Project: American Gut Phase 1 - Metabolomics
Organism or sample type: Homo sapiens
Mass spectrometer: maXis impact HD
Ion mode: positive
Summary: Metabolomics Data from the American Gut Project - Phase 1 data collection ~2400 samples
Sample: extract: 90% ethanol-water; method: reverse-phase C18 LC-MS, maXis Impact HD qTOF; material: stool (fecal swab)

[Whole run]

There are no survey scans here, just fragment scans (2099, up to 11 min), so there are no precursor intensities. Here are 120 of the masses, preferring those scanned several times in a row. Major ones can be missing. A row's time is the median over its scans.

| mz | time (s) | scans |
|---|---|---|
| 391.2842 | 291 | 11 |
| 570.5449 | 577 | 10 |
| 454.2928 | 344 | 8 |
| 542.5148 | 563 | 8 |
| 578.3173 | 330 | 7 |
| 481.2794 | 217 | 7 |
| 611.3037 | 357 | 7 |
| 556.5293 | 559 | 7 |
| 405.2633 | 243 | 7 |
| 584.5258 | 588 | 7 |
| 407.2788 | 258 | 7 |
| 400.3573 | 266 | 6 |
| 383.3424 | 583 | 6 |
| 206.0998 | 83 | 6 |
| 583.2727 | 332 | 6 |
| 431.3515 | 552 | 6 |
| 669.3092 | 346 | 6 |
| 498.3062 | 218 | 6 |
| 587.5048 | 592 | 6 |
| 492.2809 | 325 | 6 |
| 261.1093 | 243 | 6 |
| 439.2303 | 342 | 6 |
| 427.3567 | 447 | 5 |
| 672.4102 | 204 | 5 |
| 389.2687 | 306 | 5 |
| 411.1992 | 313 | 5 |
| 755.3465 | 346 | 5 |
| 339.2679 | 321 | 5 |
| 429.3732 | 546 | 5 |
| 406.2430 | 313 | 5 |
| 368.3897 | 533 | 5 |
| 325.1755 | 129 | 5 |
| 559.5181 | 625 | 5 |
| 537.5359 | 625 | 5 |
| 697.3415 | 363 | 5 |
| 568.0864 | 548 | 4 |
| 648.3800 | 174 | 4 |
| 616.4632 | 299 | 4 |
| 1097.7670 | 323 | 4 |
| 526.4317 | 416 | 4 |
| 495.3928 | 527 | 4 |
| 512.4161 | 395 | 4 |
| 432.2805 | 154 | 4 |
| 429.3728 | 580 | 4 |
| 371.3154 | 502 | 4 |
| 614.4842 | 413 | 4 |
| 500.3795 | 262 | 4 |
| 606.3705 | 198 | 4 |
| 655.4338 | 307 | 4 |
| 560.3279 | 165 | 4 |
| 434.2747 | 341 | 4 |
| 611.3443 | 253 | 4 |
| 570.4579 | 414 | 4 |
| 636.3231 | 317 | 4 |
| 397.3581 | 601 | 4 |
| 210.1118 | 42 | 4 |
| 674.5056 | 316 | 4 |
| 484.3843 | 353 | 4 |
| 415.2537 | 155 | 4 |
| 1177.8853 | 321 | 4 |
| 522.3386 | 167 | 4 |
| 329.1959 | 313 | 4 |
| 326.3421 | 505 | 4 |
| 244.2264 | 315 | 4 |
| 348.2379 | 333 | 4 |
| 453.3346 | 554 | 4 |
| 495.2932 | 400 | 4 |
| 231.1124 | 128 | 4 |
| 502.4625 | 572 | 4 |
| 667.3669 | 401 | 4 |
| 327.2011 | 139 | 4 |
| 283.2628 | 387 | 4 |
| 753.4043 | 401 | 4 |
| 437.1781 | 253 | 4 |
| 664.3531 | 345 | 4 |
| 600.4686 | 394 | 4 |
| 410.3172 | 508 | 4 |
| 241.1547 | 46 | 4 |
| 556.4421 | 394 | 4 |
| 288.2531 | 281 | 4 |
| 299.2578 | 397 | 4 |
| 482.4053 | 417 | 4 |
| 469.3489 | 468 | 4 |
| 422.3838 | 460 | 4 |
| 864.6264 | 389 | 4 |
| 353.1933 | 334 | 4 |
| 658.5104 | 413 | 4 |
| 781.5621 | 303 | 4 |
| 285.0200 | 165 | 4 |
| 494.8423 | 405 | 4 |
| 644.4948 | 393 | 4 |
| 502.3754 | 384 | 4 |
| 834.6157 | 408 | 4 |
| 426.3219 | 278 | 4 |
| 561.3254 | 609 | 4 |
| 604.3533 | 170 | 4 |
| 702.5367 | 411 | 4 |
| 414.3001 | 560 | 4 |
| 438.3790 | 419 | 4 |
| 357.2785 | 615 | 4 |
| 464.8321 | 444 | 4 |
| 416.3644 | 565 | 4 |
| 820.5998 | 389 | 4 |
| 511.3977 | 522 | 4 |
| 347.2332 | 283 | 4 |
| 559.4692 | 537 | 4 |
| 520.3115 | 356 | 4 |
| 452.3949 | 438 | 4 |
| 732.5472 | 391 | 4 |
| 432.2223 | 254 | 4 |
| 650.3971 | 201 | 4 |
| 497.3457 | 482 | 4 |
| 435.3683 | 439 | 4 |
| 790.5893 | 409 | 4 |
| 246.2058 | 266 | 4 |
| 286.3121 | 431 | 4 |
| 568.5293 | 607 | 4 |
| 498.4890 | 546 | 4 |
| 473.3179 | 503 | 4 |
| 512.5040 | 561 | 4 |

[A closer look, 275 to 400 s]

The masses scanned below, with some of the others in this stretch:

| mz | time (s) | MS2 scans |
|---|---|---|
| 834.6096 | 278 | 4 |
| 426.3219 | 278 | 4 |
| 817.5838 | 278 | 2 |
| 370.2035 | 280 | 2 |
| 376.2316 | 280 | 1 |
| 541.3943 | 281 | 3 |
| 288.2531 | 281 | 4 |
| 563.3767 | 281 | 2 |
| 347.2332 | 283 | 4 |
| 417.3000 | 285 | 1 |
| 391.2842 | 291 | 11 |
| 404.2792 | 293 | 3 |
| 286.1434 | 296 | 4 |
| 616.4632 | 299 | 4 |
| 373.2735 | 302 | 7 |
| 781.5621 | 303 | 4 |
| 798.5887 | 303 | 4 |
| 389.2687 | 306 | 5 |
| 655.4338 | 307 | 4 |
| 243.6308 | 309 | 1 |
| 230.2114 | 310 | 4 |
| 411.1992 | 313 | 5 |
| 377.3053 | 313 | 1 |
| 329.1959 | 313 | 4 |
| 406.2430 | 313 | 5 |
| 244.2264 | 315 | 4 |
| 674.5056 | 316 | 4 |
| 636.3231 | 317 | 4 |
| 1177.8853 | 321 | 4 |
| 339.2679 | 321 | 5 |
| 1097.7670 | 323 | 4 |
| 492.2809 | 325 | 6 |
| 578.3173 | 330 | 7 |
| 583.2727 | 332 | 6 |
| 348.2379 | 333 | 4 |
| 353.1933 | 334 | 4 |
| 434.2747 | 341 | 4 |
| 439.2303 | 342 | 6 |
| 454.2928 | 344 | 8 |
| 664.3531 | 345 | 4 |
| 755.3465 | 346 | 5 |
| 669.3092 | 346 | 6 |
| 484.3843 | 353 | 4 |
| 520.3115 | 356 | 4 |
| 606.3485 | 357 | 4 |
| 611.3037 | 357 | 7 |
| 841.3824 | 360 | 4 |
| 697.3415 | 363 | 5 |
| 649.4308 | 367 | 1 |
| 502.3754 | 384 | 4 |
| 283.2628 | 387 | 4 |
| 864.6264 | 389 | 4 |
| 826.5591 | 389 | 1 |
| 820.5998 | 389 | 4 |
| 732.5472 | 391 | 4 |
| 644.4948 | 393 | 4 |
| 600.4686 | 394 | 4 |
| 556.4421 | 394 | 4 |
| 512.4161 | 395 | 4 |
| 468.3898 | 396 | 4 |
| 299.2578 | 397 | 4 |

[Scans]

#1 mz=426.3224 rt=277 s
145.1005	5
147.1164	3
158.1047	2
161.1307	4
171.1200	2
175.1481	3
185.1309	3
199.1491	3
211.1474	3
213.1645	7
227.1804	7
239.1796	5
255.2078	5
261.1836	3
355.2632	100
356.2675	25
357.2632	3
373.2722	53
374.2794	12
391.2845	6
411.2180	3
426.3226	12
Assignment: Neutral formula C24H40O5 ([M+NH4]+); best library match cholic acid, SMILES CC(CCC(=O)O)C1CCC2C3C(O)CC4CC(O)CCC4(C)C3CC(O)C12C.
Assigned peaks:
426.3226 = C24H44NO5+ precursor
391.2845 = C24H39O4+
374.2794 = C24H38O3+•
373.2722 = C24H37O3+
355.2632 = C24H35O2+
147.1164 = C11H15+
145.1005 = C11H13+

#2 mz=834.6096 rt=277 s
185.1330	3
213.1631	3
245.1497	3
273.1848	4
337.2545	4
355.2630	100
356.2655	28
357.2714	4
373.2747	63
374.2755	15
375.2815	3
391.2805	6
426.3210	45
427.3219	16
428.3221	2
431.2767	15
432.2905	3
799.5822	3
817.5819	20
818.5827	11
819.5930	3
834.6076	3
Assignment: Appears at about the same time as scan 1, and the two masses fit one molecule, C24H40O5, as [M+NH4]+ there and [2M+NH4]+ here. So this ion is probably C48H84NO10+.
Assigned peaks:
834.6076 = C48H84NO10+ precursor
817.5819 = C48H81O10+
431.2767 = C26H39O5+
426.3210 = C24H44NO5+
373.2747 = C27H35N+•
355.2630 = C24H35O2+

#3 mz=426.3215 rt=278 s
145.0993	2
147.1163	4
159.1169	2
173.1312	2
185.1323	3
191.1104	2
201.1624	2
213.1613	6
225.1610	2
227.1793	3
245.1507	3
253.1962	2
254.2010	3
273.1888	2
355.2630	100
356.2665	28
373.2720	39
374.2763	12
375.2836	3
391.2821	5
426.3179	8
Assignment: C24H40O5, seen as [M+NH4]+. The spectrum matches cholic acid, CC(CCC(=O)O)C1CCC2C3C(O)CC4CC(O)CCC4(C)C3CC(O)C12C (MSI level 2).
Assigned peaks:
426.3179 = C24H44NO5+ precursor
391.2821 = C24H39O4+
373.2720 = C24H37O3+
355.2630 = C24H35O2+
227.1793 = C17H23+
185.1323 = C14H17+
173.1312 = C13H17+
159.1169 = C12H15+
147.1163 = C11H15+

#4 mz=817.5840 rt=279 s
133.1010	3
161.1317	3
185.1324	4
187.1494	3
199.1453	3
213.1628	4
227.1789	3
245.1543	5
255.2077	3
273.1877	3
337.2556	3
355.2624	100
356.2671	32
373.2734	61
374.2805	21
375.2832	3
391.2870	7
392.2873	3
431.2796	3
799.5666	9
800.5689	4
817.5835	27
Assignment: Comes out with scan 1, and together they fit one molecule, C24H40O5, as [M+NH4]+ there and [2M+H]+ here. That would make the ion C48H81O10+.
Assigned peaks:
817.5835 = C48H81O10+ precursor
374.2805 = C24H38O3+•
373.2734 = C24H37O3+
355.2624 = C24H35O2+

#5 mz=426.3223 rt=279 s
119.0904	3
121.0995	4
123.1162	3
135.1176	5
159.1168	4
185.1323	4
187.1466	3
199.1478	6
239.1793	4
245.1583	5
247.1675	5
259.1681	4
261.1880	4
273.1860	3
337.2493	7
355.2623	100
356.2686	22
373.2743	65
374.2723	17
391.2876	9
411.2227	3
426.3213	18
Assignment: [M+NH4]+, C24H40O5, OC1CC2CC(O)CCC2(C)C2CC(O)C3(C)C(C(C)CCC(=O)O)CCC3C12, cholic acid [level 2] Isomers are not excluded. Belongs to Steroids and steroid derivatives.
Assigned peaks:
426.3213 = C24H44NO5+ precursor
373.2743 = C24H37O3+
355.2623 = C24H35O2+
199.1478 = C15H19+
185.1323 = C14H17+
159.1168 = C12H15+

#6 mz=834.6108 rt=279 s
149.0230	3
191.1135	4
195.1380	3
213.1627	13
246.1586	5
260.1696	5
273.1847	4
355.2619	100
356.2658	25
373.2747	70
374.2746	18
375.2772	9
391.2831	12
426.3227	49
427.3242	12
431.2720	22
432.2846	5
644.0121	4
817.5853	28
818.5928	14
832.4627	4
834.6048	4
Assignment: Elutes with scan 1, and together they fit one molecule, C24H40O5, as [M+NH4]+ there and [2M+NH4]+ here. The ion is then C48H84NO10+.
Assigned peaks:
834.6048 = C48H84NO10+ precursor
431.2720 = C33H35+
391.2831 = C24H39O4+
373.2747 = C27H35N+•
355.2619 = C24H35O2+
213.1627 = C16H21+

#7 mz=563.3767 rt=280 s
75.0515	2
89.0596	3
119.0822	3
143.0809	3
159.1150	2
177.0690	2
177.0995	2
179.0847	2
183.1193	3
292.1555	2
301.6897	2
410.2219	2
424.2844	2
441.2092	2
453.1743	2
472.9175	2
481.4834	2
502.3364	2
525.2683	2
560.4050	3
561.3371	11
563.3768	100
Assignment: Ion formula C27H56NaO10+; adduct and structure open. This ion alone may not settle the call.

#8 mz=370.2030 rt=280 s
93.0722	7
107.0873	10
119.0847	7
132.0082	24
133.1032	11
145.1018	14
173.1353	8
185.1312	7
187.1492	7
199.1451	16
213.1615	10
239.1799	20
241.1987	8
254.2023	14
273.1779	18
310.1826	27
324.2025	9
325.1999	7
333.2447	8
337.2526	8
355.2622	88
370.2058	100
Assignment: Best ion formula, uncertain: C19H32NO4S+. A better scan would help confirm this.

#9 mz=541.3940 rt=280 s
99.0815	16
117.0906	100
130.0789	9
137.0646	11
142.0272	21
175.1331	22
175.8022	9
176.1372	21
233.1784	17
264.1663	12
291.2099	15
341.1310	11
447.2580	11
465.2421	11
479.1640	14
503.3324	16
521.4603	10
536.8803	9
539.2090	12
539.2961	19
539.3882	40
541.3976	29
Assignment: [M+H]+ of C27H56O10, probably PPG (9), CC(O)COC(C)COC(C)COC(C)COC(C)COC(C)COC(C)COC(C)COC(C)CO.

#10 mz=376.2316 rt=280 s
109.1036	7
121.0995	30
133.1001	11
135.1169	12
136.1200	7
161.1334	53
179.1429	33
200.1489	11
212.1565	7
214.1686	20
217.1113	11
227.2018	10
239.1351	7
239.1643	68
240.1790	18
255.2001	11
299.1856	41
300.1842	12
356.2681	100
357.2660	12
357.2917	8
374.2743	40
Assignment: Best ion formula, uncertain: C18H34NO7+. A better scan would help confirm this.

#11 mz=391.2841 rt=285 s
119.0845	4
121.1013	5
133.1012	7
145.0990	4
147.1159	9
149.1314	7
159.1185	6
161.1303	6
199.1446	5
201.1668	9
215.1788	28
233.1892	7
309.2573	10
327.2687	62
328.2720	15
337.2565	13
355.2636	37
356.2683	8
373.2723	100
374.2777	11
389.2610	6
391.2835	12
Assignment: [M+H]+ of C24H38O4. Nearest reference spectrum 12-Ketolithocholic acid, CC(CCC(=O)O)C1CCC2C3CCC4CC(O)CCC4(C)C3CC(=O)C12C; the fit is partial, so an isomer is as likely.
Assigned peaks:
391.2835 = C24H39O4+ precursor
373.2723 = C24H37O3+
355.2636 = C24H35O2+
327.2687 = C23H35O+
309.2573 = C23H33+
215.1788 = C16H23+
149.1314 = C11H17+
147.1159 = C11H15+
133.1012 = C10H13+
121.1013 = C9H13+
119.0845 = C9H11+

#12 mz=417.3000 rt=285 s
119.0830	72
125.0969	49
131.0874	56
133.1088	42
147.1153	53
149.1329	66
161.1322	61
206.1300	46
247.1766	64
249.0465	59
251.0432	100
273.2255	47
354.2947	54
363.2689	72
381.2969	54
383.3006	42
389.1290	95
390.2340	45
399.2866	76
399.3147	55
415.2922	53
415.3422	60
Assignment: Best ion formula, uncertain: C26H41O4+. Much of the strong signal is not assigned to this ion.

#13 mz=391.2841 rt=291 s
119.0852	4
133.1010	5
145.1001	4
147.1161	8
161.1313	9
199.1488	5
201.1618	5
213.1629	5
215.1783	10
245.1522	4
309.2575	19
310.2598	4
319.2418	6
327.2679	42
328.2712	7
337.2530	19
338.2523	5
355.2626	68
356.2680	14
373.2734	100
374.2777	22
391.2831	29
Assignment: Formula C24H38O4, ion [M+H]+. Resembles 12-Ketolithocholic acid (CC(CCC(=O)O)C1CCC2C3CCC4CC(O)CCC4(C)C3CC(=O)C12C) but not peak for peak; possibly an isomer. (Steroids and steroid derivatives).
Assigned peaks:
391.2831 = C24H39O4+ precursor
373.2734 = C24H37O3+
355.2626 = C24H35O2+
337.2530 = C24H33O+
327.2679 = C23H35O+
319.2418 = C24H31+
309.2575 = C23H33+
245.1522 = C16H21O2+
215.1783 = C16H23+
213.1629 = C16H21+
161.1313 = C12H17+
147.1161 = C11H15+
145.1001 = C11H13+
133.1010 = C10H13+
119.0852 = C9H11+

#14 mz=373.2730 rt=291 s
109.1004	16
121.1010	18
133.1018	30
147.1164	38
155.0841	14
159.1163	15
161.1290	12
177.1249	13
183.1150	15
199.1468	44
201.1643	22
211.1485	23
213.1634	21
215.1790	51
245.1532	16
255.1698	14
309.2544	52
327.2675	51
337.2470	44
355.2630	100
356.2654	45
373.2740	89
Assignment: Ion formula C24H37O3+; adduct and structure open. (p = 1.00). Likely class: Steroids and steroid derivatives.
Assigned peaks:
373.2740 = C24H37O3+ precursor
355.2630 = C24H35O2+
327.2675 = C23H35O+
245.1532 = C16H21O2+
215.1790 = C16H23+
213.1634 = C16H21+
211.1485 = C16H19+
201.1643 = C15H21+
199.1468 = C15H19+
159.1163 = C12H15+
147.1164 = C11H15+
133.1018 = C10H13+
121.1010 = C9H13+
109.1004 = C8H13+

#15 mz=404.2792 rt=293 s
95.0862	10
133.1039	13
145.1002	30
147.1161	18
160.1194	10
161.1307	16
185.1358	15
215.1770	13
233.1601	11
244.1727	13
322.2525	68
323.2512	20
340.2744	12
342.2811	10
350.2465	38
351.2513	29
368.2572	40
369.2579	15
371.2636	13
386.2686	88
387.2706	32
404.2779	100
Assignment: Ion formula C24H38NO4+; adduct and structure open. (p = 1.00). Likely class: Steroids and steroid derivatives.
Assigned peaks:
404.2779 = C24H38NO4+ precursor
386.2686 = C24H36NO3+
368.2572 = C24H34NO2+
351.2513 = C21H35O4+
350.2465 = C24H32NO+
322.2525 = C23H32N+
147.1161 = C11H15+
145.1002 = C11H13+
95.0862 = C7H11+

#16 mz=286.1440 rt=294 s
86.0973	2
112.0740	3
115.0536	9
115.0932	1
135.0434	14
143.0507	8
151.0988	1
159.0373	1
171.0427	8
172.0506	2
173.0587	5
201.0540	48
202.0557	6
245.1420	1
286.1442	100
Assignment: [M+H]+, C17H19NO3, O=C(C=CC=Cc1ccc2c(c1)OCO2)N1CCCCC1, Piperine [level 2]. Class: Alkaloids and derivatives.
Assigned peaks:
286.1442 = C17H20NO3+ precursor
201.0540 = C12H9O3+ (piece *C(=O)C=CC=Cc1ccc2c(c1)OCO2)
173.0587 = C11H9O2+ (piece *C=CC=Cc1ccc2c(c1)OCO2)
135.0434 = C8H7O2+
115.0536 = C9H7+

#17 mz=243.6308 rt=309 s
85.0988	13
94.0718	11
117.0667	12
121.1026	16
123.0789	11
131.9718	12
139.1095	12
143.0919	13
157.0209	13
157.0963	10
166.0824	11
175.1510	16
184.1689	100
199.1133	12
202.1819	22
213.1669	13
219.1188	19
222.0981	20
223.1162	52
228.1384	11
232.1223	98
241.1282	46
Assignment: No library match. Formula: undetermined.

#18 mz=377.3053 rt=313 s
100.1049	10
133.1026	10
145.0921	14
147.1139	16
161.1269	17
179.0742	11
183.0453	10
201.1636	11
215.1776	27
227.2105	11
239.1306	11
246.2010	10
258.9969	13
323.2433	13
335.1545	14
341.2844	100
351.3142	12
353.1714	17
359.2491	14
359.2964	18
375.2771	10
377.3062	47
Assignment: Best ion formula, uncertain: C24H41O3+.

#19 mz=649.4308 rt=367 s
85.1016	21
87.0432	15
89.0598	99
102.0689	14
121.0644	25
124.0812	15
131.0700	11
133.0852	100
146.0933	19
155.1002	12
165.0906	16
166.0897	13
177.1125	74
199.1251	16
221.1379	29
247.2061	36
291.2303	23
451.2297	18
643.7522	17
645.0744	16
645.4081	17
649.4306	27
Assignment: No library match. Candidate ion formulas, none certain: C37H61O9+ 0.68. The first would be C37H60O9 as [M+H]+. If C37H61O9+: fragments: 451.2297 C24H35O8+, 291.2303 C19H31O2+, 247.2061 C17H27O+, 165.0906 C10H13O2+, 131.0700 C6H11O3+, 121.0644 C8H9O+, 87.0432 C4H7O2+, 85.1016 C6H13+.

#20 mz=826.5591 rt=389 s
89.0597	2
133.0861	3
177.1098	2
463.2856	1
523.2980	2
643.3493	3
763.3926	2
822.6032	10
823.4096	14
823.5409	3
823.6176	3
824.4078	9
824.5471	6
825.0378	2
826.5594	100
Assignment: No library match. Formula: undetermined. Small ions: 133.0861 C6H13O3+, 89.0597 C4H9O2+.

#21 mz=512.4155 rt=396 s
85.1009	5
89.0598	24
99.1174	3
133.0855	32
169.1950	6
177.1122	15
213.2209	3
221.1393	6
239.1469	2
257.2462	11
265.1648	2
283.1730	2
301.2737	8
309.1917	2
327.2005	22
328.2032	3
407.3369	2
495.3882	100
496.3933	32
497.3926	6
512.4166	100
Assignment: [M+NH4]+ of C26H54O8; a weak lead is Dodecylheptaglycol, CCCCCCCCCCCCOCCOCCOCCOCCOCCOCCOCCO or something close to it. (p = 0.69). Likely class: Organooxygen compounds.
Assigned peaks:
512.4166 = C26H58NO8+ precursor
495.3882 = C26H55O8+
327.2005 = C14H31O8+
257.2462 = C16H33O2+
169.1950 = C12H25+
133.0855 = C6H13O3+
89.0598 = C4H9O2+
85.1009 = C6H13+

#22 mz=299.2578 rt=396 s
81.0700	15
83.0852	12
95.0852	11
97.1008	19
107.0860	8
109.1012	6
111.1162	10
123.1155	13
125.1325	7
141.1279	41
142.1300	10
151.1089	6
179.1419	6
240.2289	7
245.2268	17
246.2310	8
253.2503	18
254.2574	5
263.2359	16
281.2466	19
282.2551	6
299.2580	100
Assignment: Likely formula C18H34O3 ([M+H]+, ion C18H35O3+). (p = 0.86).
Ranked candidates for C18H34O3 [M+H]+:
10-Oxooctadecanoic acid, CCCCCCCCC(=O)CCCCCCCCC(=O)O: 0.26
FA 18:1+1O, CCCCCCCCC1OC1CCCCCCCC(=O)O: 0.05
not listed: 0.69
Assigned peaks:
299.2580 = C18H35O3+ precursor
281.2466 = C18H33O2+
263.2359 = C18H31O+
245.2268 = C18H29+
141.1279 = C9H17O+
125.1325 = C9H17+
111.1162 = C8H15+
109.1012 = C8H13+
107.0860 = C8H11+
97.1008 = C7H13+
95.0852 = C7H11+
83.0852 = C6H11+
81.0700 = C6H9+

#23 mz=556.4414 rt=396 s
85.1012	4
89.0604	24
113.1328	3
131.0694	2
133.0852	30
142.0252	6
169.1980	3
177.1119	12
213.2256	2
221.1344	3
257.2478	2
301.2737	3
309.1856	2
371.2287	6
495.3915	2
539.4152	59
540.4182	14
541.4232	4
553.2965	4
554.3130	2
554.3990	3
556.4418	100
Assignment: [M+NH4]+ of C28H58O9; a weak lead is Octaethylene glycol monododecyl ether, CCCCCCCCCCCCOCCOCCOCCOCCOCCOCCOCCOCCO or something close to it. (p = 0.62).
Assigned peaks:
556.4418 = C28H62NO9+ precursor
539.4152 = C28H59O9+
301.2737 = C18H37O3+
257.2478 = C16H33O2+
142.0252 = C6H6O4+•
133.0852 = C6H13O3+
131.0694 = C6H11O3+
113.1328 = C8H17+
89.0604 = C4H9O2+
85.1012 = C6H13+

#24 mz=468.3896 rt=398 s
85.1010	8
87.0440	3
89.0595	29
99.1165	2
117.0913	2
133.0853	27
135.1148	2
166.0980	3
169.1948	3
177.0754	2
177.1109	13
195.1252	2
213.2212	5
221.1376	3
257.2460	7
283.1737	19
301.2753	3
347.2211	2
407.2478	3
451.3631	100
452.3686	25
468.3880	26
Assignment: [M+NH4]+ of C24H50O7; a weak lead is Hexaethylene glycol monododecyl ether, CCCCCCCCCCCCOCCOCCOCCOCCOCCOCCO or something close to it. (p = 0.70). Likely class: Organooxygen compounds.
Assigned peaks:
468.3880 = C24H54NO7+ precursor
451.3631 = C24H51O7+
283.1737 = C12H27O7+
257.2460 = C16H33O2+
213.2212 = C14H29O+
85.1010 = C6H13+

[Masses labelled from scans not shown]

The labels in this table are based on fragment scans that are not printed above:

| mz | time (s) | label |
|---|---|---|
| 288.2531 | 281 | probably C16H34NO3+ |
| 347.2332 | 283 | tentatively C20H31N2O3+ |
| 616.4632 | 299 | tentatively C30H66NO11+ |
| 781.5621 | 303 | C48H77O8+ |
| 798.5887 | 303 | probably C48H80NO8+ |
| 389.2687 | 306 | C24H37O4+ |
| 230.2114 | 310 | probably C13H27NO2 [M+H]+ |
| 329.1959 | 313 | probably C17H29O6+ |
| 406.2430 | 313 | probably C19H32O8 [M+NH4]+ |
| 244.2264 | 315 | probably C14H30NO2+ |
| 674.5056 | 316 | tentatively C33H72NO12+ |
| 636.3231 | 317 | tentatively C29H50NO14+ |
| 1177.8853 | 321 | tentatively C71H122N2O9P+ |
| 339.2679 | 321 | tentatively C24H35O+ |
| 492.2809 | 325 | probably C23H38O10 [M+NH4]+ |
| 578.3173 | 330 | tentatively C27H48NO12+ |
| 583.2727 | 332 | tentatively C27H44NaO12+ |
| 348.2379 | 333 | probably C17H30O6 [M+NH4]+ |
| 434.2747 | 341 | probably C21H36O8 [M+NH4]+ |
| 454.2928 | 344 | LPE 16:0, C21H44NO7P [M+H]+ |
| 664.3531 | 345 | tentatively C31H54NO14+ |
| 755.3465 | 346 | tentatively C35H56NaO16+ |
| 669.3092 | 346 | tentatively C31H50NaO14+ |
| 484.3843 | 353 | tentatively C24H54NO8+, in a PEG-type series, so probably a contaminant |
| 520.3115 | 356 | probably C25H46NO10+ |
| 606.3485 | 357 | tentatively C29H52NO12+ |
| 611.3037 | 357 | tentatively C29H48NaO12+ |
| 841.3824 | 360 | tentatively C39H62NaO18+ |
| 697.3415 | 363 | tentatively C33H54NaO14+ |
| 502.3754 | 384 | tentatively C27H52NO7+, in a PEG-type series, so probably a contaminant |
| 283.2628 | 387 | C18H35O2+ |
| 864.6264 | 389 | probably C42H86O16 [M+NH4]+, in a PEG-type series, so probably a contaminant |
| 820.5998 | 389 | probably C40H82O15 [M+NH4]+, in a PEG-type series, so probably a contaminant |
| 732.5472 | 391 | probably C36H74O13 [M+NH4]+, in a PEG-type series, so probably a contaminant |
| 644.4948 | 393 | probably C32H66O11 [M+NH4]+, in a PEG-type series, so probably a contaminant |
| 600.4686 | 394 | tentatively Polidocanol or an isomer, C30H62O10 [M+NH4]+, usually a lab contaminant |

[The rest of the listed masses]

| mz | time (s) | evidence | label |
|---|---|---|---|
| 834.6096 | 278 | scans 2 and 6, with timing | probably [2M+NH4]+ of the molecule that gives 426.3219 (putatively cholic acid) |
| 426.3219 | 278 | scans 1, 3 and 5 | putatively cholic acid, C24H40O5 [M+NH4]+ |
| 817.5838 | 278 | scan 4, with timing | probably [2M+H]+ of the molecule that gives 426.3219 (putatively cholic acid) |
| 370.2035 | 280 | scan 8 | tentatively C19H32NO4S+ |
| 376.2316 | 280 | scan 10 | tentatively C18H34NO7+ |
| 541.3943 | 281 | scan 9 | likely PPG (9), C27H56O10 [M+H]+, usually a lab contaminant |
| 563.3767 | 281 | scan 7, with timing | probably [M+Na]+ of the molecule that gives 541.3943 (likely PPG (9)), usually a lab contaminant |
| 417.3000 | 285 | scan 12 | tentatively C26H41O4+ (the spectrum may be mixed) |
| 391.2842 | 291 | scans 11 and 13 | tentatively 12-Ketolithocholic acid or an isomer, C24H38O4 [M+H]+ |
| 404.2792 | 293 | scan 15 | C24H38NO4+ |
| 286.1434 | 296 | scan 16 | putatively Piperine, C17H19NO3 [M+H]+ |
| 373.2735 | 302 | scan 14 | C24H37O3+ |
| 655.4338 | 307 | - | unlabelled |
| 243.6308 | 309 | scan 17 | unlabelled |
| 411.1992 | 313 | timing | probably [M+Na]+ of the molecule that gives 406.2430 (C19H32O8) |
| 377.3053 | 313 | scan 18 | tentatively C24H41O3+ |
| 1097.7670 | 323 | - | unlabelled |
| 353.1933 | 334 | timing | probably [M+Na]+ of the molecule that gives 348.2379 (C17H30O6) |
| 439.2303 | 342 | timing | probably [M+Na]+ of the molecule that gives 434.2747 (C21H36O8) |
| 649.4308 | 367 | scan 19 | unlabelled |
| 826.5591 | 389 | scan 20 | unlabelled |
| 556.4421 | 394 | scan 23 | tentatively Octaethylene glycol monododecyl ether or an isomer, C28H58O9 [M+NH4]+, usually a lab contaminant |
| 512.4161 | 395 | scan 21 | tentatively Dodecylheptaglycol or an isomer, C26H54O8 [M+NH4]+, usually a lab contaminant |
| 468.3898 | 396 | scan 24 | tentatively Hexaethylene glycol monododecyl ether or an isomer, C24H50O7 [M+NH4]+, usually a lab contaminant |
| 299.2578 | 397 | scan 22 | probably C18H34O3 [M+H]+ |

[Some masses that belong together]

- At 278 s, 3 masses probably come from one molecule, putatively cholic acid (C24H40O5): 426.3219 [M+NH4]+, 817.5838 [2M+H]+ and 834.6096 [2M+NH4]+.
- At 281 s, 2 masses probably come from one molecule, likely PPG (9) (C27H56O10), usually a lab contaminant: 541.3943 [M+H]+ and 563.3767 [M+Na]+.
- At 313 s, 2 masses probably come from one molecule, C19H32O8: 406.2430 [M+NH4]+ and 411.1992 [M+Na]+.
- At 333 s, 2 masses probably come from one molecule, C17H30O6: 348.2379 [M+NH4]+ and 353.1933 [M+Na]+.
- At 341 s, 2 masses probably come from one molecule, C21H36O8: 434.2747 [M+NH4]+ and 439.2303 [M+Na]+.